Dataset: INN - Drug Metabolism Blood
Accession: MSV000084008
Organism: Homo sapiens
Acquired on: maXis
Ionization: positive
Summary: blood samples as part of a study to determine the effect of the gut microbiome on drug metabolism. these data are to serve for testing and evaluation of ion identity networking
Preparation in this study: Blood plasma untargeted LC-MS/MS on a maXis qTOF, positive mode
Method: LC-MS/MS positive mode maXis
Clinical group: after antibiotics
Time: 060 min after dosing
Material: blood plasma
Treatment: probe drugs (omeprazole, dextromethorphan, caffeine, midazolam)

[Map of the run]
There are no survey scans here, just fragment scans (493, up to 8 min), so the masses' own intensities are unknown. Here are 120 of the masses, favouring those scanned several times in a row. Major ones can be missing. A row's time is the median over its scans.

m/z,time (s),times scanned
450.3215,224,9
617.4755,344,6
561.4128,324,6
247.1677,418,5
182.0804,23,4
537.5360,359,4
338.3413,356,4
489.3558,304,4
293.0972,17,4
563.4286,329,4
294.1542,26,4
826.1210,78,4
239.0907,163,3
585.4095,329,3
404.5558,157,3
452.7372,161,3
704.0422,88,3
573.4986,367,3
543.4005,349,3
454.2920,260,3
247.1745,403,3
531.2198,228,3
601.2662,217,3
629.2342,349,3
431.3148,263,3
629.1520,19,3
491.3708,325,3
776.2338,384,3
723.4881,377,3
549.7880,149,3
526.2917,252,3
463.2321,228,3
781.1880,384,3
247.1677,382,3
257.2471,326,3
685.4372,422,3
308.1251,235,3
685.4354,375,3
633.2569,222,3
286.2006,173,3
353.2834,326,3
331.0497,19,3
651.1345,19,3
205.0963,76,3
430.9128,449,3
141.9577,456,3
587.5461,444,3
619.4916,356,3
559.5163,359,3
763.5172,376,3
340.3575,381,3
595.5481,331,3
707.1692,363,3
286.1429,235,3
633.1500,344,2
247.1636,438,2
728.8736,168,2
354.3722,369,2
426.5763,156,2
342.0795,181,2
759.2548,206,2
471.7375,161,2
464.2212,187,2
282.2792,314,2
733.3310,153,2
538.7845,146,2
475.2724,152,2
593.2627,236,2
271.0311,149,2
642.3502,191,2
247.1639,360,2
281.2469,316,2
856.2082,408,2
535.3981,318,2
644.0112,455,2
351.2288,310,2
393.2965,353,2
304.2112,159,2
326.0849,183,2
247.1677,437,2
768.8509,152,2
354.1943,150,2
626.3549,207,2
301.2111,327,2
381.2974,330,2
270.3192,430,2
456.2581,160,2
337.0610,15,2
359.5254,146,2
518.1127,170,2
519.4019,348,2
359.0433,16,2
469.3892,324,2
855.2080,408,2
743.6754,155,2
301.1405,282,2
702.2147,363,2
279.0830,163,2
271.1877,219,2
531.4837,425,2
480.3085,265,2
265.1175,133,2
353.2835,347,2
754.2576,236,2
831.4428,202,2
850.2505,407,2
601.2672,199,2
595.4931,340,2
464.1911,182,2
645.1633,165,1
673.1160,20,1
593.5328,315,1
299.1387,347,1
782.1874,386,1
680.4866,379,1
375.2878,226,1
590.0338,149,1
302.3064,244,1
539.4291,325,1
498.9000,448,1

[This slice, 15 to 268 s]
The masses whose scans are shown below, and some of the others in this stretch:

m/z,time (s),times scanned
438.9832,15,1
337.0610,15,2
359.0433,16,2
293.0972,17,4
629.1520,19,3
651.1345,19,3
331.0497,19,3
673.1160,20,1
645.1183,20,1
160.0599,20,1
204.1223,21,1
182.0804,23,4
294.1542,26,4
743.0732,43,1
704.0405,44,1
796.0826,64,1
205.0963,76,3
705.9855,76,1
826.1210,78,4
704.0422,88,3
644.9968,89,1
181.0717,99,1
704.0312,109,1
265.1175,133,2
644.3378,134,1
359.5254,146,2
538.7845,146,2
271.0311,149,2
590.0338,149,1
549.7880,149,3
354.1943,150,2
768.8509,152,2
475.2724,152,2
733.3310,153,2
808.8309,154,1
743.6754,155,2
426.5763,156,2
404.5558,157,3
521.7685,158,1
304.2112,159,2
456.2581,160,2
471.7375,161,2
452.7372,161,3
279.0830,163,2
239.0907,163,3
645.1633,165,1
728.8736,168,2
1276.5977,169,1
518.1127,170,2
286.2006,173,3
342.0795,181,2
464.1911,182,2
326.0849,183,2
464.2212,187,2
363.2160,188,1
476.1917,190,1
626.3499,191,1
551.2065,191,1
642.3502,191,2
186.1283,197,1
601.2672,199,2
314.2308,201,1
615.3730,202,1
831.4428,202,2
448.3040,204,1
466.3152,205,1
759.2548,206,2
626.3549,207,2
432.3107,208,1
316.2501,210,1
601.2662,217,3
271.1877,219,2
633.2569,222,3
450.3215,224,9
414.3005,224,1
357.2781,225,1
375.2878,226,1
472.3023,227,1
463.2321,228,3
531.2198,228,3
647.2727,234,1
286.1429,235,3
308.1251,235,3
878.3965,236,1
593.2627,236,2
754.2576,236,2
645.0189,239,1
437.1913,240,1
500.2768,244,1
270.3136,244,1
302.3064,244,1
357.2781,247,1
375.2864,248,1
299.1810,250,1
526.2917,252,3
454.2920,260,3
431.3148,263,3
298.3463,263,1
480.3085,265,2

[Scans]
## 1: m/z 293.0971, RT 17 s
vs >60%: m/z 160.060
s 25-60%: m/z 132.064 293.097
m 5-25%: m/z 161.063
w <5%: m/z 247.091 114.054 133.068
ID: [M+H]+ of C10H16N2O8: EDTA, O=C(O)CN(CCN(CC(=O)O)CC(=O)O)CC(=O)O. Estimated probability 0.94. Likely class: Carboxylic acids and derivatives.
Ranked candidates for C10H16N2O8 [M+H]+:
  0.94 EDTA, O=C(O)CN(CCN(CC(=O)O)CC(=O)O)CC(=O)O
  0.06 none of these
Peak assignments:
  293.097: C10H17N2O8+ precursor
  160.060: C6H10NO4+ (piece *CCN(CC(=O)O)CC(=O)O)
  132.064: C5H10NO3+

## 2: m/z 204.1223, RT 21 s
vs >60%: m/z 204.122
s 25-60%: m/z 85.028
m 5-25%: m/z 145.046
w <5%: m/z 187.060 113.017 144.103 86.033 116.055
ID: Composition C9H18NO4+; not identified further. Estimated probability 1.00.
Peak assignments:
  204.122: C9H18NO4+ precursor
  144.103: C7H14NO2+
  85.028: C4H5O2+

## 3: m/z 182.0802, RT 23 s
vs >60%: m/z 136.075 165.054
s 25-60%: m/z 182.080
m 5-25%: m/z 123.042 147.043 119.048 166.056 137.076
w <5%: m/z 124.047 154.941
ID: C9H11NO3, seen as [M+H]+. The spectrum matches Tyrosine, NC(Cc1ccc(O)cc1)C(=O)O (MSI level 2). Belongs to Carboxylic acids and derivatives.
Peak assignments:
  182.080: C9H12NO3+ precursor
  165.054: C9H9O3+
  147.043: C9H7O2+
  136.075: C8H10NO+
  119.048: C8H7O+

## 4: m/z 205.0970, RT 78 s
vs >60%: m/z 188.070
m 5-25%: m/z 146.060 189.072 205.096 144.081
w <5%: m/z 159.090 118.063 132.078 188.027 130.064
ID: [M+H]+, C11H12N2O2, NC(Cc1c[nH]c2ccccc12)C(=O)O, Tryptophan [level 2] The spectrum does not separate it from O=C(O)CNCc1c[nH]c2ccccc12. Compound class: Indoles and derivatives.
Peak assignments:
  205.096: C11H13N2O2+ precursor
  188.070: C11H10NO2+
  146.060: C9H8NO+
  144.081: C10H10N+
  118.063: C8H8N+

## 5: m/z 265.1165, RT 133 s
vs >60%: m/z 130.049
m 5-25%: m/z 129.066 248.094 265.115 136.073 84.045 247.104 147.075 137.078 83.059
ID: Putatively Phenylacetylglutamine (C13H16N2O4, [M+H]+): NC(=O)CCC(NC(=O)Cc1ccccc1)C(=O)O. Compound class: Organic acids and derivatives / Carboxylic acids and derivatives.
Peak assignments:
  248.094: C13H14NO4+
  147.075: C5H11N2O3+ (piece *NC(CCC(N)=O)C(=O)O)
  130.049: C5H8NO3+ (piece *C(CCC(N)=O)C(=O)O)
  129.066: C5H9N2O2+
  84.045: C4H6NO+

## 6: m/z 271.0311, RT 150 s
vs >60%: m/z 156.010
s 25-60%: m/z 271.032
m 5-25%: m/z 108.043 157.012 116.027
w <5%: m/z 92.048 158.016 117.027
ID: C9H10N4O2S2, seen as [M+H]+. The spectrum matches sulfamethizole, c1cc(S(=O)(=O)Nc2nnc(C)s2)ccc1N (MSI level 2). (Benzenoids / Benzene and substituted derivatives).
Peak assignments:
  271.032: C9H11N4O2S2+ precursor
  116.027: C3H6N3S+
  92.048: C6H6N+ (piece *c1ccc(N)cc1)

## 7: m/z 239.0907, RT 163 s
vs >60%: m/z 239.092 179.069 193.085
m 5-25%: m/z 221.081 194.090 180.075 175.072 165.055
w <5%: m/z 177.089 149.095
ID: Likely formula C12H14O5 ([M+H]+, ion C12H15O5+). Estimated probability 0.97.
Ranked candidates for C12H14O5 [M+H]+:
  0.35 3-carboxy-4-methyl-5-propylene-2-furanpropanoic acid, CC=Cc1oc(CCC(=O)O)c(C(=O)O)c1C
  0.14 3,4-dimethyl-5-carboxyethyl-2-furanacrylic acid, Cc1c(C=CC(=O)O)oc(CCC(=O)O)c1C
  0.04 CC1=CC(=O)C(CC(=O)O)(CC(=O)O)C(C)=C1
  0.03 CC1=CC=C(C)C(CC(=O)O)(CC(=O)O)C1=O
  0.44 none of these
Peak assignments:
  239.092: C12H15O5+ precursor
  221.081: C12H13O4+
  193.085: C11H13O3+
  179.069: C10H11O3+
  177.089: C11H13O2+
  165.055: C9H9O3+

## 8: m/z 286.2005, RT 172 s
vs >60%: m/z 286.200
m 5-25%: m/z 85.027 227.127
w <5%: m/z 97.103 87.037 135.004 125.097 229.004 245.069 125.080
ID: Composition C15H28NO4+; not identified further. Estimated probability 0.94. Likely class: Fatty Acyls.
Peak assignments:
  286.200: C15H28NO4+ precursor
  227.127: C12H19O4+
  125.097: C8H13O+
  97.103: C7H13+
  85.027: C4H5O2+

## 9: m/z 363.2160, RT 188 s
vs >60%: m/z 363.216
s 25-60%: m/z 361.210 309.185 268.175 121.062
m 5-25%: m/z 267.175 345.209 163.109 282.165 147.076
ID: Likely formula C21H30O5 ([M+H]+, ion C21H31O5+).

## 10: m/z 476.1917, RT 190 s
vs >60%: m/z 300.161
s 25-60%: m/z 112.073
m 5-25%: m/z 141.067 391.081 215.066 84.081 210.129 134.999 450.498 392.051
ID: Losses from the precursor: C6H8O6 to 300.161. Small ions: 84.081 C5H10N+. No confident formula. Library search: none.

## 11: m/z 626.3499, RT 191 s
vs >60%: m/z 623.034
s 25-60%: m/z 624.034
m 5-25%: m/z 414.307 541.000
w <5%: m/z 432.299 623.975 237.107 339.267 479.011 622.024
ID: Composition C32H52NO11+; not identified further. Some main peaks are unassigned, so the spectrum may be mixed.

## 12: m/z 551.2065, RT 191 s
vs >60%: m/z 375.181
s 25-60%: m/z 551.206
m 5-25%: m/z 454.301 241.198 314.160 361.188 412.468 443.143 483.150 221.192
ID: Best ion formula, uncertain: C25H36NaO12+. This scan alone may not settle the call. Estimated probability 0.78.
Peak assignments:
  551.206: C25H36NaO12+ precursor
  361.188: C17H29O8+
  241.198: C18H25+
  221.192: C15H25O+

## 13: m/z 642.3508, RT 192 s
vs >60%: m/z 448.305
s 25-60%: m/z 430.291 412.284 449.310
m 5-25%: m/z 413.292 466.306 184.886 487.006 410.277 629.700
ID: Best ion formula, uncertain: C32H52NO12+. This scan alone may not settle the call. Estimated probability 0.72.
Ranked candidates for C32H51NO12 [M+H]+:
  0.24 CC(CCC(=O)NCC(=O)O)C1CCC2C3C(O)CC4CC(OC5OC(C(=O)O)C(O)C(O)C5O)CCC4(C)C3CC(O)C12C
  0.04 CC(CCC(=O)NCC(=O)O)C1CCC2C3CCC4CC(OC5OC(C(=O)O)C(O)C(O)C5O)CC(O)C4(C)C3CC(O)C12C
  0.72 none of these
Peak assignments:
  448.305: C26H42NO5+
  413.292: C23H41O6+
  412.284: C26H38NO3+
  410.277: C19H40NO8+

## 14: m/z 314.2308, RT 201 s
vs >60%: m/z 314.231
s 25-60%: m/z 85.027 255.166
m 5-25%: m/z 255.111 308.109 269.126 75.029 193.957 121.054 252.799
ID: Composition C17H32NO4+; not identified further. This scan alone may not settle the call.

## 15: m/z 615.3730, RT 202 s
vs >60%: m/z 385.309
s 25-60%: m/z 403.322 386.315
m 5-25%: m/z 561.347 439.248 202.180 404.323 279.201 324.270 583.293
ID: Composition C32H55O11+; not identified further. Estimated probability 0.91. Likely class: Steroids and steroid derivatives.
Peak assignments:
  561.347: C32H49O8+
  403.322: C26H43O3+
  385.309: C26H41O2+

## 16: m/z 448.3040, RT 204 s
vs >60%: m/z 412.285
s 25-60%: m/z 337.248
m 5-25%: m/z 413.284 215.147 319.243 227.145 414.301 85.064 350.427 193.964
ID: Best ion formula, uncertain: C26H42NO5+. Estimated probability 0.80. Likely class: Steroids and steroid derivatives.
Ranked candidates for C26H43NO6 [M+H-H2O]+:
  0.20 CC(CCC(=O)NCC(=O)O)C1CCC2C3CC(O)C4CC(O)CCC4(C)C3CC(O)C12C
  0.80 none of these
Peak assignments:
  412.285: C26H38NO3+
  319.243: C24H31+
  227.145: C16H19O+
  85.064: C5H9O+

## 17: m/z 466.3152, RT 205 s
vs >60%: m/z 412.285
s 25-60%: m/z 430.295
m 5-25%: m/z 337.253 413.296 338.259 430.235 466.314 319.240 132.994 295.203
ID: Composition C26H44NO6+; not identified further. Estimated probability 0.99. Likely class: Steroids and steroid derivatives.
Ranked candidates for C26H43NO6 [M+H]+:
  0.05 glycohyocholic acid, CC(CCC(=O)NCC(=O)O)C1CCC2C3C(O)C(O)C4CC(O)CCC4(C)C3CCC12C
  0.04 glycocholic acid, CC(CCC(=O)NCC(=O)O)C1CCC2C3C(O)CC4CC(O)CCC4(C)C3CC(O)C12C
  0.03 CC(CCC(=O)NCC(=O)O)C1CCC2C3CC(O)C4C(O)CCCC4(C)C3CC(O)C12C
  0.88 none of these
Peak assignments:
  466.314: C26H44NO6+ precursor
  430.295: C26H40NO4+
  412.285: C26H38NO3+
  337.253: C24H33O+
  319.240: C24H31+

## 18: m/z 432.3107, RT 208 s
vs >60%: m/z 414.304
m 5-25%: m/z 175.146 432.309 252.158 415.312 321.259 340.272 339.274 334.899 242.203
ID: Composition C26H42NO4+; not identified further. Estimated probability 0.95.
Peak assignments:
  432.309: C26H42NO4+ precursor
  414.304: C26H40NO3+
  321.259: C24H33+
  252.158: C14H22NO3+
  175.146: C13H19+

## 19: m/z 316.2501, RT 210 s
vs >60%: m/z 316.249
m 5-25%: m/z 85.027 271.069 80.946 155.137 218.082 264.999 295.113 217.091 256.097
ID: Best ion formula, uncertain: C17H34NO4+. This scan alone may not settle the call.

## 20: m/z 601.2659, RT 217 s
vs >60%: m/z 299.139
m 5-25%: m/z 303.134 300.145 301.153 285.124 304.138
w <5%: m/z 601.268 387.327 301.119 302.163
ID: Likely formula C33H36N4O7 ([M+H]+, ion C33H37N4O7+). Estimated probability 0.92. Likely class: Tetrapyrroles and derivatives.
Peak assignments:
  601.268: C33H37N4O7+ precursor
  303.134: C16H19N2O4+
  300.145: C14H22NO6+
  285.124: C16H17N2O3+

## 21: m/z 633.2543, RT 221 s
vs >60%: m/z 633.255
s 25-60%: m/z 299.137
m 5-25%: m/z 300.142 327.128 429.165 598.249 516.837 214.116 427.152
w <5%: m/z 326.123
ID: Best ion formula, uncertain: C33H37N4O9+. This spectrum alone may not be enough to confirm it. Estimated probability 0.56.

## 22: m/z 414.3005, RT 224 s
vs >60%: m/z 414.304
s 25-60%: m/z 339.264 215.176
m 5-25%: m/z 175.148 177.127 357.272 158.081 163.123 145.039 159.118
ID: Best ion formula, uncertain: C26H40NO3+. May be an in-source fragment.

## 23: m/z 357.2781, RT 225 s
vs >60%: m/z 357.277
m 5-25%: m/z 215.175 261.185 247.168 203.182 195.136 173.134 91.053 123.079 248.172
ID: Best ion formula, uncertain: C24H37O2+. This scan alone may not settle the call.

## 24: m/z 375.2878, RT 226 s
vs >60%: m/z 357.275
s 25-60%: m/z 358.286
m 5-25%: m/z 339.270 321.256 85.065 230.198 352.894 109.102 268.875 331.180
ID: Best ion formula, uncertain: C24H39O3+. Estimated probability 0.84.
Peak assignments:
  357.275: C24H37O2+
  339.270: C24H35O+
  321.256: C24H33+
  109.102: C8H13+
  85.065: C5H9O+

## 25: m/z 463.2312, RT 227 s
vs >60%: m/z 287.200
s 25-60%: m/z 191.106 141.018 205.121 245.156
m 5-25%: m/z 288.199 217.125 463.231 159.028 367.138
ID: Composition C25H35O8+; not identified further. Estimated probability 0.97.
Peak assignments:
  463.231: C25H35O8+ precursor
  367.138: C18H23O8+
  287.200: C19H27O2+
  245.156: C16H21O2+
  217.125: C14H17O2+
  205.121: C13H17O2+
  191.106: C12H15O2+
  159.028: C6H7O5+
  141.018: C6H5O4+

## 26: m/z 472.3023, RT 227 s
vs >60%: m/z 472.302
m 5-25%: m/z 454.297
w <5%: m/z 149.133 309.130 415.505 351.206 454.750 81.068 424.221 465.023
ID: Composition C26H43NNaO5+; not identified further. This ion alone may not settle the call.

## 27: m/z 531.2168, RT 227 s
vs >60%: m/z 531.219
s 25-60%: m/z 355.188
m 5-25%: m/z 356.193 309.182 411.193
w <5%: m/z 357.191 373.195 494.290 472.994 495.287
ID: Composition C26H36NaO10+; not identified further. This scan alone may not settle the call. Estimated probability 0.95.
Peak assignments:
  531.219: C26H36NaO10+ precursor
  373.195: C20H30NaO5+
  355.188: C20H28NaO4+

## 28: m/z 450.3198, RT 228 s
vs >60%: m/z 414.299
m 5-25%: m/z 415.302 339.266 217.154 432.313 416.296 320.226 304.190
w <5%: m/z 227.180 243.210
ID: [M+H]+ of C26H43NO5; best candidate, uncertain: glycodeoxycholic acid, CC(CCC(=O)NCC(=O)O)C1CCC2C3CCC4CC(O)CCC4(C)C3CC(O)C12C. Estimated probability 0.56. Likely class: Steroids and steroid derivatives.
Ranked candidates for C26H43NO5 [M+H]+:
  0.56 glycodeoxycholic acid, CC(CCC(=O)NCC(=O)O)C1CCC2C3CCC4CC(O)CCC4(C)C3CC(O)C12C
  0.18 Glycohyodeoxycholic acid, CC(CCC(=O)NCC(=O)O)C1CCC2C3CC(O)C4CC(O)CCC4(C)C3CCC12C
  0.26 none of these
Peak assignments:
  432.313: C26H42NO4+
  414.299: C26H40NO3+
  339.266: C24H35O+
  320.226: C19H30NO3+
  304.190: C18H26NO3+
  243.210: C18H27+
  227.180: C17H23+

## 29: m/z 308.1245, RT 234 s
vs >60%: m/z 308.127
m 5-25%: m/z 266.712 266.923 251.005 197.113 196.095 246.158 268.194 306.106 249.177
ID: Best ion formula, uncertain: C17H19NNaO3+. This ion alone may not settle the call.

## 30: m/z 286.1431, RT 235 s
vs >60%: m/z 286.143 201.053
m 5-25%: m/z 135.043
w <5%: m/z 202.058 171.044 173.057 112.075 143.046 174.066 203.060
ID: Neutral formula C17H19NO3 ([M+H]+); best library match Piperine, SMILES c1(C=CC=CC(=O)N2CCCCC2)ccc2c(c1)OCO2. Class: Alkaloids and derivatives.
Peak assignments:
  286.143: C17H20NO3+ precursor
  201.053: C12H9O3+ (piece *C(=O)C=CC=Cc1ccc2c(c1)OCO2)
  171.044: C11H7O2+
  135.043: C8H7O2+
  112.075: C6H10NO+ (piece *C(=O)N1CCCCC1)

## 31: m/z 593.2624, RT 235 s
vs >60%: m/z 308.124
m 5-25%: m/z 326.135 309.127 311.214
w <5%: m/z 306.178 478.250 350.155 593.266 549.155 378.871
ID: Appears at about the same time as scan 30, and together they fit one molecule, C17H19NO3, as [M+H]+ there and [2M+Na]+ here. The ion is then C34H38N2NaO6+.
Peak assignments:
  593.266: C34H38N2NaO6+ precursor
  326.135: C17H21NNaO4+
  311.214: C20H27N2O+
  308.124: C17H19NNaO3+

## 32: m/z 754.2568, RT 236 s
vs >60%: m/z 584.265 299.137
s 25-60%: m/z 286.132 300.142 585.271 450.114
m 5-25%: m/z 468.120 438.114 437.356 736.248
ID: Formula candidates: C34H44NO18+ 0.55; C27H48NO23+ 0.39. Top candidate: [M+H]+ of C34H43NO18. Assuming C34H44NO18+: fragments: 736.248 C34H42NO17+, 468.120 C13H26NO17+. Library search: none.

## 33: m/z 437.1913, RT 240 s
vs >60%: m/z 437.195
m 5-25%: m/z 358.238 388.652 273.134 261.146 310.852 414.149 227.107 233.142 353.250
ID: Best ion formula, uncertain: C24H30NaO6+. This ion alone may not settle the call.

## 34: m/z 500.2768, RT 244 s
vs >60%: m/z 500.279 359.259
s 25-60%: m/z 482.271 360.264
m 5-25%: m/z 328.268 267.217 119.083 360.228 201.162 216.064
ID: Level 3: LPE 20:5 | C25H42NO7P | [M+H]+. Double-bond position and branching are not determined.
Peak assignments:
  500.279: C25H43NO7P+ precursor
  482.271: C25H41NO6P+
  360.264: C19H39NO3P+
  360.228: C18H35NO4P+
  359.259: C23H35O3+
  201.162: C15H21+

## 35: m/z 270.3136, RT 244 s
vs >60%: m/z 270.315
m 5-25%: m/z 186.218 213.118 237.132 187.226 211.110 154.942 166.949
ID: Composition C18H40N+; not identified further. This scan alone may not settle the call.

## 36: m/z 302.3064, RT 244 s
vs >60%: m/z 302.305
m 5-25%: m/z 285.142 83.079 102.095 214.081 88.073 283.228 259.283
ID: Best ion formula, uncertain: C18H40NO2+.

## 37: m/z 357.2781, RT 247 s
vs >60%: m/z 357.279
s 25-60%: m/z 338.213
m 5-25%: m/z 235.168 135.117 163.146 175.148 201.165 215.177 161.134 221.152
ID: Best ion formula, uncertain: C24H37O2+.

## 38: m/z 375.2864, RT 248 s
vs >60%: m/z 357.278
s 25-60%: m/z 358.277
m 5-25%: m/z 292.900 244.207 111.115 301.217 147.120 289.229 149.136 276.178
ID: [M+H-H2O]+ of C24H40O4; probably Deoxycholic acid, CC(CCC(=O)O)C1CCC2C3CCC4CC(O)CCC4(C)C3CC(O)C12C or a near isomer. This scan alone may not settle the call. Estimated probability 0.76.
Ranked candidates for C24H40O4 [M+H-H2O]+:
  0.07 Deoxycholic acid, CC(CCC(=O)O)C1CCC2C3CCC4CC(O)CCC4(C)C3CC(O)C12C
  0.04 CC(CCC(=O)O)C1CCC2C3CCC4CC(O)CCC4(C)C3C(O)CC12C
  0.03 1beta,3alpha-Dihydroxy-5beta-cholan-24-oic Acid, CC(CCC(=O)O)C1CCC2C3CCC4CC(O)CC(O)C4(C)C3CCC12C
  0.86 none of these
Peak assignments:
  357.278: C24H37O2+
  301.217: C20H29O2+
  111.115: C8H15+

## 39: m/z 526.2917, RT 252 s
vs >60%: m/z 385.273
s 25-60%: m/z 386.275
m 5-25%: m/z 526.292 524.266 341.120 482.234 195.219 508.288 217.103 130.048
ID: Lipid: LPE 22:6 (C27H44NO7P, [M+H]+).
Peak assignments:
  526.292: C27H45NO7P+ precursor
  508.288: C27H43NO6P+
  482.234: C24H37NO7P+
  385.273: C25H37O3+
  217.103: C17H13+

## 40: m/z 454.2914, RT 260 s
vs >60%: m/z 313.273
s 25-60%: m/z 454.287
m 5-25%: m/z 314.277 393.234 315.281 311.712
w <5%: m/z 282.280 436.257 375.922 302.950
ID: lysophosphatidylethanolamine; LPE 16:0; C21H44NO7P; [M+H]+.
Peak assignments:
  313.273: C19H37O3+
  282.280: C18H36NO+

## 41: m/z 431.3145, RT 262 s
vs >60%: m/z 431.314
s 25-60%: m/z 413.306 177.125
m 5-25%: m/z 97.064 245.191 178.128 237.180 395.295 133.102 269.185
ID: Best ion formula, uncertain: C27H43O4+.

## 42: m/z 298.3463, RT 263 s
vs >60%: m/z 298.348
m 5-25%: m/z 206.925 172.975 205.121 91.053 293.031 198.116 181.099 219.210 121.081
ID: Best ion formula, uncertain: C20H44N+. This scan alone may not settle the call.

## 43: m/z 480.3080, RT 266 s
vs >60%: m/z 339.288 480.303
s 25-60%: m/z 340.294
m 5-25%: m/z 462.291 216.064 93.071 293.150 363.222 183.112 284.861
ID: Fragments are those of a lysophosphatidylethanolamine. Mass fits LPE 18:1, C23H46NO7P, as [M+H]+.
Peak assignments:
  480.303: C23H47NO7P+ precursor
  339.288: C21H39O3+
  293.150: C13H26O5P+
  93.071: C7H9+

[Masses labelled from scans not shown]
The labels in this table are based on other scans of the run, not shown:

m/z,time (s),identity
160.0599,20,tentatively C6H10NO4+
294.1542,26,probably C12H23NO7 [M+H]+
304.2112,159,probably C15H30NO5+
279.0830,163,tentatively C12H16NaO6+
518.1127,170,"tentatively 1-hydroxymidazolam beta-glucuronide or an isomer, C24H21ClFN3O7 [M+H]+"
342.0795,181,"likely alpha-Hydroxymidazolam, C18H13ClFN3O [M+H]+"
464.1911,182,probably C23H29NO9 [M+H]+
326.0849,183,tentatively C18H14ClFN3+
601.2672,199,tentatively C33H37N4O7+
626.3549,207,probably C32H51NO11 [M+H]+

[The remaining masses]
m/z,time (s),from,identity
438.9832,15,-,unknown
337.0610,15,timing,"probably [M+2Na-H]+ of the molecule that gives 293.0972 (EDTA), usually a lab contaminant"
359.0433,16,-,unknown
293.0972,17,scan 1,"EDTA, C10H16N2O8 [M+H]+, usually a lab contaminant"
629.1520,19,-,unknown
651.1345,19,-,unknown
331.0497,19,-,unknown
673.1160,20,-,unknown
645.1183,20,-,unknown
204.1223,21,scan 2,C9H18NO4+
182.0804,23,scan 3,"putatively Tyrosine, C9H11NO3 [M+H]+"
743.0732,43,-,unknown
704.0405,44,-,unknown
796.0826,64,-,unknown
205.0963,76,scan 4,"putatively Tryptophan or an isomer, C11H12N2O2 [M+H]+"
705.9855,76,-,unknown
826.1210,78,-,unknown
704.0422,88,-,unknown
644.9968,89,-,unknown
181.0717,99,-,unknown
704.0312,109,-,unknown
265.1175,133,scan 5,"putatively Phenylacetylglutamine, C13H16N2O4 [M+H]+"
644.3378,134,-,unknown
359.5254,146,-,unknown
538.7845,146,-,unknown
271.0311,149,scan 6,"putatively sulfamethizole, C9H10N4O2S2 [M+H]+, often an added standard"
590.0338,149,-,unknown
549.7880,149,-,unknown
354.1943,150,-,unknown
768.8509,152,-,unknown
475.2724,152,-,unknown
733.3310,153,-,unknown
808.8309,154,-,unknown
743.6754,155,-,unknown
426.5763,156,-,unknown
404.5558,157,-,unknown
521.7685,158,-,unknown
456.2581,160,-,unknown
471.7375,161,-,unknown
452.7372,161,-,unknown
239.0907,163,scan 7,probably C12H14O5 [M+H]+
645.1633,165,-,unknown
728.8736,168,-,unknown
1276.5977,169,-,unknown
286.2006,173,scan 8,C15H28NO4+
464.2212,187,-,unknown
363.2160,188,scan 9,probably C21H30O5 [M+H]+
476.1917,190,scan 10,unknown
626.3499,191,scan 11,probably C32H52NO11+ (the spectrum may be mixed)
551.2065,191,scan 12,tentatively C25H36NaO12+
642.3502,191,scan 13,tentatively C32H52NO12+
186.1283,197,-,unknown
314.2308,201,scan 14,probably C17H32NO4+
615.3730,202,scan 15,C32H55O11+
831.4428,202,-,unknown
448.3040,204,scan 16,tentatively C26H42NO5+
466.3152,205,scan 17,C26H44NO6+
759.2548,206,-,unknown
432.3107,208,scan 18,C26H42NO4+
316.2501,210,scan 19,tentatively C17H34NO4+
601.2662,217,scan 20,probably C33H36N4O7 [M+H]+
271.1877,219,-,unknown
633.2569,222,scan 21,tentatively C33H37N4O9+
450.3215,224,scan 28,"tentatively glycodeoxycholic acid, C26H43NO5 [M+H]+"
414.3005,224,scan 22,tentatively C26H40NO3+
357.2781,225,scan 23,tentatively C24H37O2+
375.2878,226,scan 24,tentatively C24H39O3+
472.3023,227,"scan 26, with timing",probably [M+Na]+ of the molecule that gives 450.3215 (tentatively glycodeoxycholic acid)
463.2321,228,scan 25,C25H35O8+
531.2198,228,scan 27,probably C26H36NaO10+
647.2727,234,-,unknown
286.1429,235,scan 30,"putatively Piperine, C17H19NO3 [M+H]+"
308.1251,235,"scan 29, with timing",probably [M+Na]+ of the molecule that gives 286.1429 (putatively Piperine)
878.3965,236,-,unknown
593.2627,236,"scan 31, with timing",probably [2M+Na]+ of the molecule that gives 286.1429 (putatively Piperine)
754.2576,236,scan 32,unknown
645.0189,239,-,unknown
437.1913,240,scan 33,tentatively C24H30NaO6+
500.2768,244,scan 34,"LPE 20:5, C25H42NO7P [M+H]+"
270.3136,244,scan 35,probably C18H40N+
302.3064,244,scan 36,tentatively C18H40NO2+
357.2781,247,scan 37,tentatively C24H37O2+
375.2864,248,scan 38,"likely Deoxycholic acid or an isomer, C24H40O4 [M+H-H2O]+"
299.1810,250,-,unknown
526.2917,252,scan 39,"LPE 22:6, C27H44NO7P [M+H]+"
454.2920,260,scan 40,"LPE 16:0, C21H44NO7P [M+H]+"
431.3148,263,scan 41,tentatively C27H43O4+
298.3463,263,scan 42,tentatively C20H44N+
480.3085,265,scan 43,"LPE 18:1, C23H46NO7P [M+H]+"

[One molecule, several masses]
- At 17 s, 2 masses probably come from one molecule, EDTA (C10H16N2O8), usually a lab contaminant: 293.0972 [M+H]+ and 337.0610 [M+2Na-H]+.
- At 224 s, 2 masses probably come from one molecule, tentatively glycodeoxycholic acid (C26H43NO5): 450.3215 [M+H]+ and 472.3023 [M+Na]+.
- At 235 s, 3 masses probably come from one molecule, putatively Piperine (C17H19NO3): 286.1429 [M+H]+, 308.1251 [M+Na]+ and 593.2627 [2M+Na]+.